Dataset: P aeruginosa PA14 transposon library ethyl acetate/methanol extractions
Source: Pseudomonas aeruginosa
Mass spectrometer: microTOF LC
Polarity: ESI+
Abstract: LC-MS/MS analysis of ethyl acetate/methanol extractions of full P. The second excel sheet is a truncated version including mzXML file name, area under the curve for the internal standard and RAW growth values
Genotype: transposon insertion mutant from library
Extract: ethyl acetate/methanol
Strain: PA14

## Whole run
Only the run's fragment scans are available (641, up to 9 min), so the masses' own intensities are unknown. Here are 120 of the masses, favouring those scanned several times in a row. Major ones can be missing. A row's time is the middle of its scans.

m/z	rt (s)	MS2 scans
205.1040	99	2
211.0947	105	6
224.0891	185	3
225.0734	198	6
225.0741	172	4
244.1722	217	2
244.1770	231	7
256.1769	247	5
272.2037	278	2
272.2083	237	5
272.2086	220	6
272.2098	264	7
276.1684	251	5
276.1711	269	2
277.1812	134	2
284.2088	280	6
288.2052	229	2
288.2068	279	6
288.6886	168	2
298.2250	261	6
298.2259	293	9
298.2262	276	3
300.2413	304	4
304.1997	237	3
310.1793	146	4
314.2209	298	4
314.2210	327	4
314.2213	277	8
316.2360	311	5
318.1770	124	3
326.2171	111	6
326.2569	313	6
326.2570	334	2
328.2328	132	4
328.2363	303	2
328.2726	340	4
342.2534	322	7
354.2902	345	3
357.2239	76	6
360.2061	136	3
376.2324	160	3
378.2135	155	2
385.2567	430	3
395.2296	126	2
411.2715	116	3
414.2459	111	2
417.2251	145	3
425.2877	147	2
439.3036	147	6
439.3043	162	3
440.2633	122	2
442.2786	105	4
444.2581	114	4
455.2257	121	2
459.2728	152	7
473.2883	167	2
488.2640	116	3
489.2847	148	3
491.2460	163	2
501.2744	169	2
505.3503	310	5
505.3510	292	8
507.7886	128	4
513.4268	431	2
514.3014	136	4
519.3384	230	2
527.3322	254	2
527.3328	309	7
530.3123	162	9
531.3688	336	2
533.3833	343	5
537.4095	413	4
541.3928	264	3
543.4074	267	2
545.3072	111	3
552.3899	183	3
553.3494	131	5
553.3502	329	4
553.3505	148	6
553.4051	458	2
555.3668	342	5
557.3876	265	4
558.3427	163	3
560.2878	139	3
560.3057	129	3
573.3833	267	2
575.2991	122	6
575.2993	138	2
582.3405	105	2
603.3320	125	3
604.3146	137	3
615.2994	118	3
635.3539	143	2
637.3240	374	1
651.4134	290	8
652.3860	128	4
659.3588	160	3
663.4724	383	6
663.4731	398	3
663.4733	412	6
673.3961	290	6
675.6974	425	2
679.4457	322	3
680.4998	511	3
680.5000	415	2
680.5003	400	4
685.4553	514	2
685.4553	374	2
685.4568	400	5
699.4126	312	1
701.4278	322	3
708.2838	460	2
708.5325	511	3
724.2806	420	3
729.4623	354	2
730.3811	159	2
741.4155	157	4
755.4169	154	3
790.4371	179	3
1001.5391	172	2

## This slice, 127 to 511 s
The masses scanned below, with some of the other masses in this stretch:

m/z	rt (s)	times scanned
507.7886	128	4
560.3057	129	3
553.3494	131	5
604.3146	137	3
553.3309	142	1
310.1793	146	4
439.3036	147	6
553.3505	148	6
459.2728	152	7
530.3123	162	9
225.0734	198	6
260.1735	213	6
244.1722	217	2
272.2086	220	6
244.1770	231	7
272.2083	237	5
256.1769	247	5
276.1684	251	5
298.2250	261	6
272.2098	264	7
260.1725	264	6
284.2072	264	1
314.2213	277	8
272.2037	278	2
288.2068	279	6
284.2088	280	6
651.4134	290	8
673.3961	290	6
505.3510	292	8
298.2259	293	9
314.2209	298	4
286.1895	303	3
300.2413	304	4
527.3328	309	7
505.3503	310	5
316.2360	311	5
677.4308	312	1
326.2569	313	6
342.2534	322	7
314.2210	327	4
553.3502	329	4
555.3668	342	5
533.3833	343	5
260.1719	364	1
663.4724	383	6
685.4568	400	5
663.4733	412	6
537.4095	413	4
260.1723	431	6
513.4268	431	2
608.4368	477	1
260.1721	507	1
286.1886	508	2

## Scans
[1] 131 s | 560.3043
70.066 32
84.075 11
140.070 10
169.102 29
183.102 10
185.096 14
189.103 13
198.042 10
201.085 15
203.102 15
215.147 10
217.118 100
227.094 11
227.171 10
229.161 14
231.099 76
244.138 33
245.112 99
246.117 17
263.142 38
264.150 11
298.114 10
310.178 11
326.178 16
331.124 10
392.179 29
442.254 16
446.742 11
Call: Best ion formula, uncertain: C23H42N7O9+. This ion alone may not settle the call. (p = 0.61).
Annotated peaks:
- 70.066 C4H8N+
- 140.070 C7H10NO2+
- 169.102 C13H13+
- 183.102 C10H15O3+
- 185.096 C13H13O+
- 189.103 C11H13N2O+
- 227.094 C12H11N4O+
- 229.161 C16H21O+
- 264.150 C17H18N3+
- 392.179 C14H26N5O8+ loss of C9H16N2O

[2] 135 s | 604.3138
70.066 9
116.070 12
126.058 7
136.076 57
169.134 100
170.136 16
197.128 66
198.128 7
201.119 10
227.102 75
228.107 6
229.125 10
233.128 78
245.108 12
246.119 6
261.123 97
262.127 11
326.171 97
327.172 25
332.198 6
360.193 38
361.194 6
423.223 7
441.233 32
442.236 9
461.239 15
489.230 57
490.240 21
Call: [M+H]+ of C29H42N6O8; a weak lead is CC(C)C(N)C(=O)N1CCCC1C(=O)NC(Cc1ccc(O)cc1)C(=O)N1CCCC1C(=O)NC(CCC(N)=O)C(=O)O or something close to it. What was isolated is the M+1 isotope of that ion. (p = 0.54)

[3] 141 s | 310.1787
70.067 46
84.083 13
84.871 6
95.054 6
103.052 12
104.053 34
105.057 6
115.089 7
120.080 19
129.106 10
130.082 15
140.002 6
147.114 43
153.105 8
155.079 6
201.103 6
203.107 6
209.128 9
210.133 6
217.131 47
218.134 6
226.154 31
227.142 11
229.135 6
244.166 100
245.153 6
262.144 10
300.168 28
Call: Best ion formula, uncertain: C15H24N3O4+. The call may need more than this one scan. (p = 0.73).
Annotated peaks:
- 70.067 C4H8N+
- 103.052 C3H7N2O2+
- 120.080 C8H10N+ loss of C7H14N2O4
- 147.114 C6H15N2O2+ loss of C9H9NO2
- 201.103 C12H13N2O+
- 203.107 C13H15O2+ loss of C2H9N3O2
- 209.128 C11H17N2O2+ loss of C4H7NO2
- 226.154 C11H20N3O2+ loss of C4H4O2
- 229.135 C14H17N2O+
- 244.166 C11H22N3O3+ loss of C4H2O
Candidates for C15H23N3O4 [M+H]+, with the chance of each:
- Pro-Pro-Pro, O=C(O)C1CCCN1C(=O)C1CCCN1C(=O)C1CCCN1 41%
- not listed 59%

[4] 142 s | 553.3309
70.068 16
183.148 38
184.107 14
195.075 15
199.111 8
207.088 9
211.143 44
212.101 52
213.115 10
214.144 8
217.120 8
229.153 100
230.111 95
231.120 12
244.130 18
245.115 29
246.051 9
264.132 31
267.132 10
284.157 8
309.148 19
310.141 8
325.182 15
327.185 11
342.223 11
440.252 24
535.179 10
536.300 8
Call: C26H45N6O7+; most likely C26H44N6O7 as [M+H]+. No structure assigned. (p = 0.74).
Annotated peaks:
- 183.148 C10H19N2O+
- 199.111 C14H15O+
- 211.143 C11H19N2O2+
- 214.144 C11H20NO3+
- 229.153 C11H21N2O3+
- 246.051 C11H8N3O4+
- 310.141 C14H20N3O5+
- 325.182 C10H25N6O6+
- 327.185 C11H27N4O7+

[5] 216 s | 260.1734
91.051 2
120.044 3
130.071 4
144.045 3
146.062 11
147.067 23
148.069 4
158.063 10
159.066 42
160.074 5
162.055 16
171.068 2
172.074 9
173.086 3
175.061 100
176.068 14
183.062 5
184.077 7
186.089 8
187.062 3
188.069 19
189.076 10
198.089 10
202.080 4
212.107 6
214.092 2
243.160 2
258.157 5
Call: Reads as calcium adduct ion (CaC15H26N+). A better scan would help confirm this. (p = 0.78)

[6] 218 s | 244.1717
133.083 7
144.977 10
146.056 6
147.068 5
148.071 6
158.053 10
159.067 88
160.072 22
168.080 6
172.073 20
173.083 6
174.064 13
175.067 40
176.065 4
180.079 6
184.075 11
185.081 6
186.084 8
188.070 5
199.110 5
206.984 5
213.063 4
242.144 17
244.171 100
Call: Best ion formula, uncertain: C16H22NO+. A better scan would help confirm this.

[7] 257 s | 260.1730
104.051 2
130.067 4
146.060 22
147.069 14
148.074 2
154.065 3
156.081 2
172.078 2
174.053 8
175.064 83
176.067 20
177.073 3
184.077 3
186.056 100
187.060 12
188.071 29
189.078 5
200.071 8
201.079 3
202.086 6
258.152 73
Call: Reads as calcium adduct ion (CaC15H26N+). A better scan would help confirm this. (p = 0.62)

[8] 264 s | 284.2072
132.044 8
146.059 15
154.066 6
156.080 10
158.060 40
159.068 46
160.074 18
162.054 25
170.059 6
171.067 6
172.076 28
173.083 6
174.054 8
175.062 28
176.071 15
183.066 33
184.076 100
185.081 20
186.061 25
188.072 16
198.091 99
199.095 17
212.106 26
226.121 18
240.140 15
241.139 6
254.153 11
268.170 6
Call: Reads as calcium adduct ion (CaC15H32O2+). A better scan would help confirm this. (p = 0.56)

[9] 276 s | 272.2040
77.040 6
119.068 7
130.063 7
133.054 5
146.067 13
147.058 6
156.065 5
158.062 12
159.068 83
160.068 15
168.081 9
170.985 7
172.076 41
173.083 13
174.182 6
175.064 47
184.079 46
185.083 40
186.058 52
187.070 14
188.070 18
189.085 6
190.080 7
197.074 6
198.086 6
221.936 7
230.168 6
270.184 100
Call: C18H26NO+; most likely C18H25NO as [M+H]+. No structure assigned.

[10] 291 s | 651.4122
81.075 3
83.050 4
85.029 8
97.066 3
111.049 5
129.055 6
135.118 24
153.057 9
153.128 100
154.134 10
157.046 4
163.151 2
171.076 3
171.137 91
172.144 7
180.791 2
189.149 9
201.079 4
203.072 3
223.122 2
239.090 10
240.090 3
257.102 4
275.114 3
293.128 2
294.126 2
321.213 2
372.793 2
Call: Best ion formula, uncertain: C36H59O10+. A better scan would help confirm this. (p = 0.68).
Annotated peaks:
- 85.029 C4H5O2+
- 129.055 C6H9O3+
- 135.118 C10H15+
- 153.128 C10H17O+
- 171.137 C10H19O2+
- 189.149 C10H21O3+
- 239.090 C12H15O5+
- 257.102 C12H17O6+

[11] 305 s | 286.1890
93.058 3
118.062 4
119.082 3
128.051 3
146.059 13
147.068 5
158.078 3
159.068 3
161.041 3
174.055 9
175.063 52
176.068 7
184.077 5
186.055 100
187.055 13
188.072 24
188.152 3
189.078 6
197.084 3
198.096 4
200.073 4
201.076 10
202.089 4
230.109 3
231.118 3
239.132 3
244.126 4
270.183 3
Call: Reads as calcium adduct ion (CaC15H29NNa+). (p = 0.79)

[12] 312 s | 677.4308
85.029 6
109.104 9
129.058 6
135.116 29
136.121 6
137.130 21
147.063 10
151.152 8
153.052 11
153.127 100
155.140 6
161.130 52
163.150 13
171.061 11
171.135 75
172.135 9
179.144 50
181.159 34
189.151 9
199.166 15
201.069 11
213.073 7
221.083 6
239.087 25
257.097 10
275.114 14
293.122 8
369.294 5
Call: Best ion formula, uncertain: C42H58N2NaO4+. This ion alone may not settle the call. (p = 0.72).
Annotated peaks:
- 85.029 C4H5O2+
- 153.052 C6H10NaO3+
- 153.127 C10H17O+
- 163.150 C12H19+
- 171.061 C6H12NaO4+
- 172.135 C9H18NO2+
- 179.144 C12H19O+
- 181.159 C12H21O+
- 239.087 C19H11+
- 257.097 C19H13O+
- 275.114 C16H16N2NaO+

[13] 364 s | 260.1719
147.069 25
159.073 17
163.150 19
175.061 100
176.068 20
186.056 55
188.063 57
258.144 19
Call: Reads as calcium adduct ion (CaC15H26N+). A better scan would help confirm this. (p = 0.76)

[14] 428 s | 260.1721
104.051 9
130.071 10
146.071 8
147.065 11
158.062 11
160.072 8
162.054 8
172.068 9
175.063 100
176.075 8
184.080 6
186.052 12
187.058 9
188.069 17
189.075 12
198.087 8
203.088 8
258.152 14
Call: Reads as calcium adduct ion (CaC15H26N+). A better scan would help confirm this. (p = 0.64)

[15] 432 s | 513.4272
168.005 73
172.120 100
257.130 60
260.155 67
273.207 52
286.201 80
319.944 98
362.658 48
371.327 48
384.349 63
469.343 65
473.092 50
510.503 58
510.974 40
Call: [M+NH4]+ of C29H53NO5; a weak lead is Orlistat, CCCCCCCCCCCC(CC1OC(=O)C1CCCCCC)OC(=O)C(CC(C)C)NC=O or something close to it.

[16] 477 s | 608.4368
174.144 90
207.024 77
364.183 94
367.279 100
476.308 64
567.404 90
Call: Best ion formula, uncertain: C31H63NO8P+. A better scan would help confirm this.

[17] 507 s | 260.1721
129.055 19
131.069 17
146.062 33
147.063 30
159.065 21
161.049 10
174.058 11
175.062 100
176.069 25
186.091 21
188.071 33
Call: Reads as calcium adduct ion (CaC15H26N+). A better scan would help confirm this. (p = 0.64)

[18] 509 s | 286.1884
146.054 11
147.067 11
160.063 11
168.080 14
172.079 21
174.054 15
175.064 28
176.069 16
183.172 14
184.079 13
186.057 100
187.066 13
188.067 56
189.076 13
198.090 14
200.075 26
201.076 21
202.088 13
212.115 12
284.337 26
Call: Reads as calcium adduct ion (CaC17H28N+). A better scan would help confirm this. (p = 0.76)

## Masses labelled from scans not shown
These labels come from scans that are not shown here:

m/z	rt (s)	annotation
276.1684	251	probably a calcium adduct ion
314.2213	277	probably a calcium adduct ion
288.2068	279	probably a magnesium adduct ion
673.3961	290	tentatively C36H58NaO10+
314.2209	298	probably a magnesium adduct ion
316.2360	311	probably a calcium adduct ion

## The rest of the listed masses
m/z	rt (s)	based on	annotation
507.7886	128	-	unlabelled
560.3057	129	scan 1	tentatively C23H42N7O9+
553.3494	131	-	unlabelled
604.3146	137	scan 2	perhaps an isotope peak of C29H43N6O8+
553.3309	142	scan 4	probably C26H44N6O7 [M+H]+
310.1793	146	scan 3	tentatively C15H24N3O4+
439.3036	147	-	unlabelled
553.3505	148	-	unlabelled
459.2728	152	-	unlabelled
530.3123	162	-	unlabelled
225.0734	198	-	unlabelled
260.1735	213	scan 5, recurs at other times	probably a calcium adduct ion (perhaps background, or a peak's tail)
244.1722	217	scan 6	tentatively C16H22NO+
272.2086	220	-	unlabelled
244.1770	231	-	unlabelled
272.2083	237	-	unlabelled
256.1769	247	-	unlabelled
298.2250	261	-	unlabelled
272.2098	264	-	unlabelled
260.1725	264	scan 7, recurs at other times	probably a calcium adduct ion (perhaps background, or a peak's tail)
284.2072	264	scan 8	probably a calcium adduct ion
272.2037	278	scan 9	probably C18H25NO [M+H]+
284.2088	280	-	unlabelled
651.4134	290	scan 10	tentatively C36H59O10+
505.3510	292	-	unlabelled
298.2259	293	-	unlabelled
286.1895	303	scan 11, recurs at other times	probably a calcium adduct ion (perhaps background, or a peak's tail)
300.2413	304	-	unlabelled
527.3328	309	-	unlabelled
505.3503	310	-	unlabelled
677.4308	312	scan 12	tentatively C42H58N2NaO4+
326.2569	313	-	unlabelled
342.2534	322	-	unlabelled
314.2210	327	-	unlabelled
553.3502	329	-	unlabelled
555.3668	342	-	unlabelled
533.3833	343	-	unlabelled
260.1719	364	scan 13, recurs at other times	probably a calcium adduct ion (perhaps background, or a peak's tail)
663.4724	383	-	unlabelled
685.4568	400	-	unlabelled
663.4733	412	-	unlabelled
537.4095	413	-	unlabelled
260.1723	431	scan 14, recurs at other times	probably a calcium adduct ion (perhaps background, or a peak's tail)
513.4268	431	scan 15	tentatively Orlistat or an isomer, C29H53NO5 [M+NH4]+
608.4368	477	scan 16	tentatively C31H63NO8P+
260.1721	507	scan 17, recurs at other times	probably a calcium adduct ion (perhaps background, or a peak's tail)
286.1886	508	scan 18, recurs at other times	probably a calcium adduct ion (perhaps background, or a peak's tail)